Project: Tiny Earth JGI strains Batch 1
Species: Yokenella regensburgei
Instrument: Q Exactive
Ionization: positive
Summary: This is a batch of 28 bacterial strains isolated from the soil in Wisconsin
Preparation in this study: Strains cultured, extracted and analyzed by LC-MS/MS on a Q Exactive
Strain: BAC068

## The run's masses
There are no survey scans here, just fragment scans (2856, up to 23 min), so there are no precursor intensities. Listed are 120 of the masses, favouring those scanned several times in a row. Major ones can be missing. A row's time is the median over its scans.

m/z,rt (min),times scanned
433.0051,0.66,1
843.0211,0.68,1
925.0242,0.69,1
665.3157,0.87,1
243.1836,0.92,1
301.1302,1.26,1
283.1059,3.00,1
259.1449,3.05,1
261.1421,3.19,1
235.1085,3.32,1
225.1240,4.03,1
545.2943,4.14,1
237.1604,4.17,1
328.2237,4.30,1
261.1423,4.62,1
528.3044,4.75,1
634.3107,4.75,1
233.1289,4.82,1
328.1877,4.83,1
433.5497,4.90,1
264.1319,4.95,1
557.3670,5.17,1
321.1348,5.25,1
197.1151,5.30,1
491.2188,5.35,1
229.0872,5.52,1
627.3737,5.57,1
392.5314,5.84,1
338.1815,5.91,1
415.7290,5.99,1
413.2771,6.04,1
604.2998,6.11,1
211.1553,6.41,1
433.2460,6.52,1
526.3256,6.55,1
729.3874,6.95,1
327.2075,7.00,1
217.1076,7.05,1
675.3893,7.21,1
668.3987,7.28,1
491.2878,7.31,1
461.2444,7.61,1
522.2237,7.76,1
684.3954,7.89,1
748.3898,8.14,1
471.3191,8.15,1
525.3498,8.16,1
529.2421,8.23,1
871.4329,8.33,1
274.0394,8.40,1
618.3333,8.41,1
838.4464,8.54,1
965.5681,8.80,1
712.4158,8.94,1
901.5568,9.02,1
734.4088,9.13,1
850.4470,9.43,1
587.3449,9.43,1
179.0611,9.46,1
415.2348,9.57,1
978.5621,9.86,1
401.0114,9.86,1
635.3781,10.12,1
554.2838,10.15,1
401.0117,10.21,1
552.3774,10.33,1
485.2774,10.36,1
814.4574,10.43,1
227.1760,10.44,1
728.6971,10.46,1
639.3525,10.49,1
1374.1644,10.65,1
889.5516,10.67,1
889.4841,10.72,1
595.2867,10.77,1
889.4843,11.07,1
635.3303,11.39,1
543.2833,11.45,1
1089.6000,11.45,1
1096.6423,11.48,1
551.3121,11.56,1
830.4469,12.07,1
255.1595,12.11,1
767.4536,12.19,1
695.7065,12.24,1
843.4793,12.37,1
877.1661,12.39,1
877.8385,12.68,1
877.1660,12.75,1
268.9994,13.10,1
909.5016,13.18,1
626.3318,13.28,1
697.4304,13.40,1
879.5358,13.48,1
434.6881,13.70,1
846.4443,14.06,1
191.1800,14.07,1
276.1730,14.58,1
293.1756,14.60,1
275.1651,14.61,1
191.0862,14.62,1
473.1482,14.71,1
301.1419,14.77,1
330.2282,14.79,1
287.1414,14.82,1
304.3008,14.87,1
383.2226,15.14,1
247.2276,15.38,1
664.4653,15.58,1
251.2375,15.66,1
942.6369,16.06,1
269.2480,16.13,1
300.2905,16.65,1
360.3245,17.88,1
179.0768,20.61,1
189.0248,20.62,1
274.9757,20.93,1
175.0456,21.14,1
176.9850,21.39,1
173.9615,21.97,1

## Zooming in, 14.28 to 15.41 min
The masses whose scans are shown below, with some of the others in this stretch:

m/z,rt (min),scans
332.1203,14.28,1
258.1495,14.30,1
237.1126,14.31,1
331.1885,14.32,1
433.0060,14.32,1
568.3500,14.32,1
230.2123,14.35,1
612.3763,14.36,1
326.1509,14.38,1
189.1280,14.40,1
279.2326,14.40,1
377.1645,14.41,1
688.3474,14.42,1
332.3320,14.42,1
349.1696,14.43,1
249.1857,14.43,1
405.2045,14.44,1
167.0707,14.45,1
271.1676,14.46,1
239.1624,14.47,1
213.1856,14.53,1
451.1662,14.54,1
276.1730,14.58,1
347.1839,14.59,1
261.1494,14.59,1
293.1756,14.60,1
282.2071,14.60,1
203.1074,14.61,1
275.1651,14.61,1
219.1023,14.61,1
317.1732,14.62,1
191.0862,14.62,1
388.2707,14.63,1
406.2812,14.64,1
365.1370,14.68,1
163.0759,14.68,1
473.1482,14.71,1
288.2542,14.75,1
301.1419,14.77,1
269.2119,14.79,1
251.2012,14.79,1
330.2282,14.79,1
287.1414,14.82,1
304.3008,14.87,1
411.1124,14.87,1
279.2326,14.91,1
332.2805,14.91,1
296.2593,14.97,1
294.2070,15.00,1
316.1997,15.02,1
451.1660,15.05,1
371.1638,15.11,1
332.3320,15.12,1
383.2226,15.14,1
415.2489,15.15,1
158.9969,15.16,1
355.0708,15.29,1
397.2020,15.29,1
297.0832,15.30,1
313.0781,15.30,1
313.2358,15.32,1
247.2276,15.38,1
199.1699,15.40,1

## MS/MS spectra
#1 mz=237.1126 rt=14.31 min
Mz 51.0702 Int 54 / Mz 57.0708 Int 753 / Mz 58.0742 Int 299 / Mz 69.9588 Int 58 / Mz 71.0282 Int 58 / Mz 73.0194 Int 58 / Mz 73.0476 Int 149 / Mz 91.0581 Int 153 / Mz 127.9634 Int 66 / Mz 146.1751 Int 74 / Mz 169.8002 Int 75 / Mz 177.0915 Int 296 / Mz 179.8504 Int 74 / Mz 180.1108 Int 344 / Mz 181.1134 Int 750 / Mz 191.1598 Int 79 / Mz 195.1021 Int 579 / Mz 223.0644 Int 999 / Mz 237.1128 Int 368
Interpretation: Ion formula probably C13H17O4+.

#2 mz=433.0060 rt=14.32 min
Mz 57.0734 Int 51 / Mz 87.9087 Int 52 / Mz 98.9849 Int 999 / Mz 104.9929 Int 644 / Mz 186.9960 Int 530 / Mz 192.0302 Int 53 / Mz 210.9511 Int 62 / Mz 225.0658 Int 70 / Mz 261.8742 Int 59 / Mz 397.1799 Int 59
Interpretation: Reads as salt cluster ion (C10H15O10Na6+).

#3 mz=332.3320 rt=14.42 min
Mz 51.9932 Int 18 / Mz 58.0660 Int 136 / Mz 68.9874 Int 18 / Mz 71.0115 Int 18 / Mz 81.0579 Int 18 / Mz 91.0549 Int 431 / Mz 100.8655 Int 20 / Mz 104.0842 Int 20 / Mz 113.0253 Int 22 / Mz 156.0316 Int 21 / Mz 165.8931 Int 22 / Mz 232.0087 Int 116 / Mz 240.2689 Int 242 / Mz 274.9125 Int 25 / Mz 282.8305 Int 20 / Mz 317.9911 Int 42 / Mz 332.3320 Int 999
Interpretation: Composition C23H42N+; not identified further. Class: Benzene and substituted derivatives. A better scan would help confirm this.
Annotated peaks:
  58.0660 C3H8N+
  91.0549 C7H7+
  240.2689 C16H34N+ loss of C7H8
  332.3320 precursor

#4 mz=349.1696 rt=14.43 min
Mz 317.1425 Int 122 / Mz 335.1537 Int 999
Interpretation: Mass differences fit CH4O to 317.1425. Ranked ion formulas (unconfirmed): C16H29O6S+, score 0.13. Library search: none.

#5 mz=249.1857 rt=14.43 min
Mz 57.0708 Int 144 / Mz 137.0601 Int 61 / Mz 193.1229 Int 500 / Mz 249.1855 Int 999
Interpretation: [M+H]+ of C16H24O2, probably 3',5'-Bis(tert-butyl)-4'-hydroxyacetophenone, CC(=O)c1cc(C(C)(C)C)c(O)c(C(C)(C)C)c1.
Possible structures for C16H24O2 [M+H]+ (probability):
  3',5'-Bis(tert-butyl)-4'-hydroxyacetophenone, CC(=O)c1cc(C(C)(C)C)c(O)c(C(C)(C)C)c1: 0.76
  1-(3,5-ditert-butyl-2-hydroxyphenyl)ethanone, CC(=O)c1cc(C(C)(C)C)cc(C(C)(C)C)c1O: 0.03
  7-tert-butyl-2,2,8-trimethyl-3,4-dihydrochromen-6-ol, Cc1c2c(cc(O)c1C(C)(C)C)CCC(C)(C)O2: 0.03
  something else: 0.18
Annotated peaks:
  57.0708 C4H9+
  137.0601 C8H9O2+
  193.1229 C12H17O2+ loss of C4H8
  249.1855 precursor

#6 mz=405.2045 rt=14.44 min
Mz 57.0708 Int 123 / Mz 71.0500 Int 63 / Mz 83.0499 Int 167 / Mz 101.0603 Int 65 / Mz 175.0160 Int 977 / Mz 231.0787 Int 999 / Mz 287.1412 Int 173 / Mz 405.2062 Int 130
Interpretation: Ion formula probably C21H34KO5+. This ion alone may not settle the call.
Annotated peaks:
  57.0708 C4H9+
  71.0500 C4H7O+
  83.0499 C5H7O+
  101.0603 C5H9O2+
  175.0160 C8H8KO2+
  231.0787 C12H16KO2+
  287.1412 C16H24KO2+
  405.2062 precursor

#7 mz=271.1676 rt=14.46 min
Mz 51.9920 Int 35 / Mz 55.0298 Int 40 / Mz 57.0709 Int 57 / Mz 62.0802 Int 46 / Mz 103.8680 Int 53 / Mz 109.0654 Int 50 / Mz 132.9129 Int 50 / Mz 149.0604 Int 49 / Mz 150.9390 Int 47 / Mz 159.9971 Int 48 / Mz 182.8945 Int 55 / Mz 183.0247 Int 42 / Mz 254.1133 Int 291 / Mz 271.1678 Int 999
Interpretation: Appears at about the same time as scan 5, and the two masses fit one molecule, C16H24O2, as [M+H]+ there and [M+Na]+ here. So this ion is probably C16H24NaO2+.

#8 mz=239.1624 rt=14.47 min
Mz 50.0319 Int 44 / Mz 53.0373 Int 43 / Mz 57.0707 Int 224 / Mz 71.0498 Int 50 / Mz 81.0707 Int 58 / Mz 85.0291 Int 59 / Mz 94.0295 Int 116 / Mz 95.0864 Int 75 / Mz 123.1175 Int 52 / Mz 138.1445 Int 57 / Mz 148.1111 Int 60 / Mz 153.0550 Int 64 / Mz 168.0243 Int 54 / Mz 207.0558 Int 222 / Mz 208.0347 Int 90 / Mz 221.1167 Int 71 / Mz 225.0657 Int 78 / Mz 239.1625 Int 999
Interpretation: Ion formula probably C12H24NaO3+. This ion alone may not settle the call.

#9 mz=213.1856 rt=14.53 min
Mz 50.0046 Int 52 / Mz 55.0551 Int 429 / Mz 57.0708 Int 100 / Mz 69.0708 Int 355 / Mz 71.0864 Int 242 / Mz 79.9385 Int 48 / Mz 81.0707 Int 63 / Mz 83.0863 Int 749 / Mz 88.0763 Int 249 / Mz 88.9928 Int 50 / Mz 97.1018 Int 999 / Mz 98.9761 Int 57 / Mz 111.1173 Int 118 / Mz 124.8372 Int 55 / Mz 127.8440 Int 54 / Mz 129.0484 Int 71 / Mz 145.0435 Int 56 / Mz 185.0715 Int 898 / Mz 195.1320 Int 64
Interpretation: Likely formula C13H24O2 ([M+H]+, ion C13H25O2+).
Annotated peaks:
  55.0551 C4H7+
  57.0708 C4H9+
  69.0708 C5H9+
  71.0864 C5H11+
  81.0707 C6H9+
  83.0863 C6H11+
  97.1018 C7H13+
  111.1173 C8H15+

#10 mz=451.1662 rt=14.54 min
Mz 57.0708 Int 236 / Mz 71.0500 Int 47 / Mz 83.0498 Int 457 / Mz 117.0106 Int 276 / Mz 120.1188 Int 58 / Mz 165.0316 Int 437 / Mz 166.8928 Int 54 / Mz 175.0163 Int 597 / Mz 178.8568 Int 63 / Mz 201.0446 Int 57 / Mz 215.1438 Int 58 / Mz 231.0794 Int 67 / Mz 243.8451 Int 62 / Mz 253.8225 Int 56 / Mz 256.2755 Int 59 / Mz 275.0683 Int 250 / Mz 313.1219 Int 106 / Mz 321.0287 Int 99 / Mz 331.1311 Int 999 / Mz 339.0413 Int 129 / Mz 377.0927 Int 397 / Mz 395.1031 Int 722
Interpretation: Ion formula probably C19H33O8P2+.
Annotated peaks:
  57.0708 C4H9+
  71.0500 C4H7O+
  83.0498 C5H7O+
  165.0316 C5H10O4P+
  175.0163 C6H8O4P+
  201.0446 C5H15O4P2+
  215.1438 C15H19O+
  231.0794 C10H16O4P+
  313.1219 C15H22O5P+
  339.0413 C11H17O8P2+
  377.0927 C15H23O7P2+ loss of C4H10O
  395.1031 C15H25O8P2+ loss of C4H8

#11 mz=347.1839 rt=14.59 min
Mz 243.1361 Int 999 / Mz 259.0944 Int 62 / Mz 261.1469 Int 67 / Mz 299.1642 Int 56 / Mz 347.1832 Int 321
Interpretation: Ion formula probably C18H28NaO5+. A better scan would help confirm this.
Annotated peaks:
  243.1361 C14H20NaO2+
  259.0944 C13H16NaO4+ loss of C5H12O
  261.1469 C14H22NaO3+ loss of C4H6O2
  347.1832 precursor

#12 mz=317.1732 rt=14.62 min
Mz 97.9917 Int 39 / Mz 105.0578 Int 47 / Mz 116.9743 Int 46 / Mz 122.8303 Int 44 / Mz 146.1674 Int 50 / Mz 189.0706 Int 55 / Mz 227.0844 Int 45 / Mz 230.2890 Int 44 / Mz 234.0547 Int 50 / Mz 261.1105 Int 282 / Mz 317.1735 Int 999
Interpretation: Ion formula probably C17H26NaO4+.

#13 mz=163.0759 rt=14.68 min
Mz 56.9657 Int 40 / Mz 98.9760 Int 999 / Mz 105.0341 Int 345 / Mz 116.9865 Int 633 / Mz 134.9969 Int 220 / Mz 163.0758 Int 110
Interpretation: Reads as calcium adduct ion (CaC4H15N2O2+).

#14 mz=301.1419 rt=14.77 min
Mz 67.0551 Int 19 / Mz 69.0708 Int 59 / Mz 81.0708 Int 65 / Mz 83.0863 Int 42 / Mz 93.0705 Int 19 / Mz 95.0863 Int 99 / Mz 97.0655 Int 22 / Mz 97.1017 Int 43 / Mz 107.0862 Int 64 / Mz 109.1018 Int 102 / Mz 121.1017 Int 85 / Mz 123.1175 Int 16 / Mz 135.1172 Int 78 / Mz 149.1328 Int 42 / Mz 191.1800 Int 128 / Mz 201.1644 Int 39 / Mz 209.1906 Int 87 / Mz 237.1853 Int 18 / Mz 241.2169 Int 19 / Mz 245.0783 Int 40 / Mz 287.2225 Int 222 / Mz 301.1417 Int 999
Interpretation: Composition C16H22NaO4+; not identified further. Class: Benzene and substituted derivatives. This ion alone may not settle the call.
Annotated peaks:
  67.0551 C5H7+
  69.0708 C5H9+
  81.0708 C6H9+
  83.0863 C6H11+
  93.0705 C7H9+
  95.0863 C7H11+
  97.0655 C6H9O+
  97.1017 C7H13+
  107.0862 C8H11+
  109.1018 C8H13+
  121.1017 C9H13+
  123.1175 C9H15+
  135.1172 C10H15+
  149.1328 C11H17+
  301.1417 precursor

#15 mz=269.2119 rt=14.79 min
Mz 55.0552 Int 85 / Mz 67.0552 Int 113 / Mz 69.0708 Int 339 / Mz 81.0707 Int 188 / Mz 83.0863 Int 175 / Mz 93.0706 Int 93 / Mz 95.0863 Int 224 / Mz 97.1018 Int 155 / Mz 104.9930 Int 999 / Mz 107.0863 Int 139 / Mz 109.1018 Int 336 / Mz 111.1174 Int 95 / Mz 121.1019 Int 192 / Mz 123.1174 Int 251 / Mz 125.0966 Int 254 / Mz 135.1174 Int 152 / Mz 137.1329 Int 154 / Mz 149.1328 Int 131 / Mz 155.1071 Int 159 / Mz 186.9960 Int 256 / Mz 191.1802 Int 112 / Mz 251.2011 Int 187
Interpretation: Composition C16H29O3+; not identified further.
Annotated peaks:
  55.0552 C4H7+
  67.0552 C5H7+
  69.0708 C5H9+
  81.0707 C6H9+
  83.0863 C6H11+
  93.0706 C7H9+
  95.0863 C7H11+
  97.1018 C7H13+
  107.0863 C8H11+
  109.1018 C8H13+
  111.1174 C8H15+
  121.1019 C9H13+
  123.1174 C9H15+
  125.0966 C8H13O+
  135.1174 C10H15+
  137.1329 C10H17+
  149.1328 C11H17+
  155.1071 C9H15O2+
  191.1802 C14H23+ loss of C2H6O3
  251.2011 C16H27O2+ loss of H2O

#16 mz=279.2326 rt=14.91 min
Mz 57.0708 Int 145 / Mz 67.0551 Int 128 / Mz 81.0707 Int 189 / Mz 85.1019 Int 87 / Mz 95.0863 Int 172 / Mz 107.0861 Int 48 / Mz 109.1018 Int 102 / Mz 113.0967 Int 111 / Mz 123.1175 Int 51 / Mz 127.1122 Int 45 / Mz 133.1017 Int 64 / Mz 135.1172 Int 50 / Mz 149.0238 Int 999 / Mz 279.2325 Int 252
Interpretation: Composition C18H31O2+; not identified further.

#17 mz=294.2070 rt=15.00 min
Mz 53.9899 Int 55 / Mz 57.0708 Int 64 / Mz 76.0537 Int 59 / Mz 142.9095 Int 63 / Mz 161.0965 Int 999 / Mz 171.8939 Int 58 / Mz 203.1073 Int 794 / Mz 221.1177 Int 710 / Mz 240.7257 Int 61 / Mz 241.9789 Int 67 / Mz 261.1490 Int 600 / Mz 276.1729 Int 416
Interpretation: Ion formula probably C17H28NO3+.
Annotated peaks:
  57.0708 C4H9+
  161.0965 C11H13O+
  221.1177 C13H17O3+ loss of C4H11N
  276.1729 C17H24O3+•

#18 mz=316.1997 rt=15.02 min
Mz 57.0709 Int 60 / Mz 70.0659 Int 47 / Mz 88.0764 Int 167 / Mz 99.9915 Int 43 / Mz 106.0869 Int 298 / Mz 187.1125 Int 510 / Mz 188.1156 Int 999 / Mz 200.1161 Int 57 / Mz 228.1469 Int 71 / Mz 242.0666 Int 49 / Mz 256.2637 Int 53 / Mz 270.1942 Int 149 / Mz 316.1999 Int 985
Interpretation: Ion formula probably C20H27O3+. What was isolated is the M+1 isotope of that ion.

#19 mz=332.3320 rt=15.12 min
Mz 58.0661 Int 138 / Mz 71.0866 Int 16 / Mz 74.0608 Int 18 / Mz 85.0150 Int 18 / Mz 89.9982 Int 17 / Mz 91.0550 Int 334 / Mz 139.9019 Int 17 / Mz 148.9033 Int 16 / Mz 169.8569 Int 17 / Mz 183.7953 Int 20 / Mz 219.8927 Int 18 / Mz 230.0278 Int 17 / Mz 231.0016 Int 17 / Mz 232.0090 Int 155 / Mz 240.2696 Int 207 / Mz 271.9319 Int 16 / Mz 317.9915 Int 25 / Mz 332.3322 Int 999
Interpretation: Composition C23H42N+; not identified further. Class: Benzene and substituted derivatives. A better scan would help confirm this.
Annotated peaks:
  58.0661 C3H8N+
  71.0866 C5H11+
  91.0550 C7H7+
  240.2696 C16H34N+ loss of C7H8
  332.3322 precursor

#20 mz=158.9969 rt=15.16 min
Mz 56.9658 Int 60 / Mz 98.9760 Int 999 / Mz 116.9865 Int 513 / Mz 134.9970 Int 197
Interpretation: Likely inorganic or metal-containing ion.

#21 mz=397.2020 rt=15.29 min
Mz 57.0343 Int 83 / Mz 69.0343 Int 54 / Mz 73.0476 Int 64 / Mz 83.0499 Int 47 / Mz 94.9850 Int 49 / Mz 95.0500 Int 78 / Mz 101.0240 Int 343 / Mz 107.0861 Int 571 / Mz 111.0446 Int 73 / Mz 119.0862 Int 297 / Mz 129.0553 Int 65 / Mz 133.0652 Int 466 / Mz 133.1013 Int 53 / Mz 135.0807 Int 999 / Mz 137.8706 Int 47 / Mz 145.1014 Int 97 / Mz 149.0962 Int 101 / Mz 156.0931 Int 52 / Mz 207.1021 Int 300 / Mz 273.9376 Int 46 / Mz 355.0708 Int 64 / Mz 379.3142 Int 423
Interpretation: Ion formula probably C24H29O5+.
Annotated peaks:
  57.0343 C3H5O+
  69.0343 C4H5O+
  83.0499 C5H7O+
  95.0500 C6H7O+
  101.0240 C4H5O3+
  107.0861 C8H11+
  111.0446 C6H7O2+
  119.0862 C9H11+
  129.0553 C6H9O3+
  133.0652 C9H9O+
  133.1013 C10H13+
  135.0807 C9H11O+
  145.1014 C11H13+
  149.0962 C10H13O+
  207.1021 C12H15O3+

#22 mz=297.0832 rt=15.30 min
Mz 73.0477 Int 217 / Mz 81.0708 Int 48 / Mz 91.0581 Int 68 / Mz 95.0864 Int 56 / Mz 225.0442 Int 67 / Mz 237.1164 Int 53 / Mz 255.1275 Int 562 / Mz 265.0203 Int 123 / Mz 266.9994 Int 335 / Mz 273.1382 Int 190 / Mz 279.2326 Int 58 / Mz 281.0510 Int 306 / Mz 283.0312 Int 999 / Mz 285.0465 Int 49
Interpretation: Reads as iron adduct ion (FeC10H25O4S+).

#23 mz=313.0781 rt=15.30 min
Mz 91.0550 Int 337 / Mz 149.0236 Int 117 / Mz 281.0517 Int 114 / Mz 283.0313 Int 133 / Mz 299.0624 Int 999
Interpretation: Mass differences fit CH4O to 281.0517. Fragments with one fitting formula: 149.0236 C8H5O3+, 91.0550 C7H7+. Possible markers: 91.0550 (benzyl or tropylium). No formula scored well. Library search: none.

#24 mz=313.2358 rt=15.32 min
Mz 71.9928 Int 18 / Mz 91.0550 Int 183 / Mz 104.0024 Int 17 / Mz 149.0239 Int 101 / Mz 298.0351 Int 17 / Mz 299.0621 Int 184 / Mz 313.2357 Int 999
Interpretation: Likely siloxane background ion.

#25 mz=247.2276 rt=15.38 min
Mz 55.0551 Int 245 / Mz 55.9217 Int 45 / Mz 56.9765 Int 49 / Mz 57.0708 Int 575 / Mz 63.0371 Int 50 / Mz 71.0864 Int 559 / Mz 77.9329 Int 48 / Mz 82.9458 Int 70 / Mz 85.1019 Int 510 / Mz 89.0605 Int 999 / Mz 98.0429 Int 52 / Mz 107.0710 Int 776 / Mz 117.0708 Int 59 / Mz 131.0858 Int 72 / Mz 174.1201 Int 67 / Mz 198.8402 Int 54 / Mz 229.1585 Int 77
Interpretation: [M+H]+ of C14H30O3; a weak lead is 2-(2-decoxyethoxy)ethanol, CCCCCCCCCCOCCOCCO or something close to it. Class: Organooxygen compounds.
Annotated peaks:
  55.0551 C4H7+
  57.0708 C4H9+
  71.0864 C5H11+
  85.1019 C6H13+
  107.0710 C4H11O3+

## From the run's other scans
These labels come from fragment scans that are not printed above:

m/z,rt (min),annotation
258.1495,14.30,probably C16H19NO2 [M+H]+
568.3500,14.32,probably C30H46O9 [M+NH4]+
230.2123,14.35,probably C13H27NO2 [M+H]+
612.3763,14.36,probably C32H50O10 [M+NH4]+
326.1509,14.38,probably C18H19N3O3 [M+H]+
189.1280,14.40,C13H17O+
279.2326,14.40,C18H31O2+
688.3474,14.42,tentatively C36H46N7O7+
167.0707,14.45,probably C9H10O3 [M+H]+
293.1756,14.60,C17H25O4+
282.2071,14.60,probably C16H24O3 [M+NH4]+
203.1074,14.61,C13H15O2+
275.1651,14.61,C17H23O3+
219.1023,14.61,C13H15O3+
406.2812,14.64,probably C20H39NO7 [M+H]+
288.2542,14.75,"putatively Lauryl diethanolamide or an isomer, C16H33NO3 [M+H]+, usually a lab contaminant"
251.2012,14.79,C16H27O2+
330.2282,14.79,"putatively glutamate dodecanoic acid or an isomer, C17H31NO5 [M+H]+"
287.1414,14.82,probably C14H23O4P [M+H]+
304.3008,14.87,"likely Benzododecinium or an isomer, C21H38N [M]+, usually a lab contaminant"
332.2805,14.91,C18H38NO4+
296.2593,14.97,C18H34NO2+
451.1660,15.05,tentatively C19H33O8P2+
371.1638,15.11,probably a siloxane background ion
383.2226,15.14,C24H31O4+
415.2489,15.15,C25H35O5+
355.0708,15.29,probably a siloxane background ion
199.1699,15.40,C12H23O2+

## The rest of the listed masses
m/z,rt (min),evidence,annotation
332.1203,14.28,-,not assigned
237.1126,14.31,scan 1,tentatively C13H17O4+
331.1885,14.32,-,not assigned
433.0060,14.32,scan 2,probably a salt cluster ion
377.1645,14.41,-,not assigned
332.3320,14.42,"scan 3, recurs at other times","probably C23H42N+ (perhaps background, or a peak's tail)"
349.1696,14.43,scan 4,not assigned
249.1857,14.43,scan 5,"likely 3',5'-Bis(tert-butyl)-4'-hydroxyacetophenone, C16H24O2 [M+H]+, usually a lab contaminant"
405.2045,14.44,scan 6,tentatively C21H34KO5+
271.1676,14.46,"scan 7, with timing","probably [M+Na]+ of the molecule that gives 249.1857 (likely 3',5'-Bis(tert-butyl)-4'-hydroxyacetophenone), usually a lab contaminant"
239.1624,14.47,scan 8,tentatively C12H24NaO3+
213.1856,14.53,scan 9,probably C13H24O2 [M+H]+
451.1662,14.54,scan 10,tentatively C19H33O8P2+
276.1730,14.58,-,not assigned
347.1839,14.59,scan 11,tentatively C18H28NaO5+
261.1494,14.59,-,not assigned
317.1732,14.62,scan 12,tentatively C17H26NaO4+
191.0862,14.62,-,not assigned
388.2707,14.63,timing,probably [M+H-H2O]+ of the molecule that gives 406.2812 (C20H39NO7)
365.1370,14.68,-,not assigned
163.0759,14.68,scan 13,probably a calcium adduct ion
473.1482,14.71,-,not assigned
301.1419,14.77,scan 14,probably C16H22NaO4+
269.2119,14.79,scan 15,C16H29O3+
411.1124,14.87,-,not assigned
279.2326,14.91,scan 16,probably C18H31O2+
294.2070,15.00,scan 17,tentatively C17H28NO3+
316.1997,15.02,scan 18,perhaps an isotope peak of C20H27O3+
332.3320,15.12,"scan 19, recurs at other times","probably C23H42N+ (perhaps background, or a peak's tail)"
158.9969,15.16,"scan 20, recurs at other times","probably an inorganic or metal-containing ion (perhaps background, or a peak's tail)"
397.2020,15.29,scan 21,tentatively C24H29O5+
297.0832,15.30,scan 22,probably an iron adduct ion
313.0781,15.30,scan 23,not assigned
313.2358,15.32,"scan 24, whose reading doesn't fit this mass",not assigned
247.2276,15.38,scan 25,"tentatively 2-(2-decoxyethoxy)ethanol or an isomer, C14H30O3 [M+H]+, usually a lab contaminant"

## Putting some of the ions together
- At 14.43 min, 2 masses probably come from one molecule, likely 3',5'-Bis(tert-butyl)-4'-hydroxyacetophenone (C16H24O2), usually a lab contaminant: 249.1857 [M+H]+ and 271.1676 [M+Na]+.
- At 14.64 min, 2 masses probably come from one molecule, C20H39NO7: 406.2812 [M+H]+ and 388.2707 [M+H-H2O]+.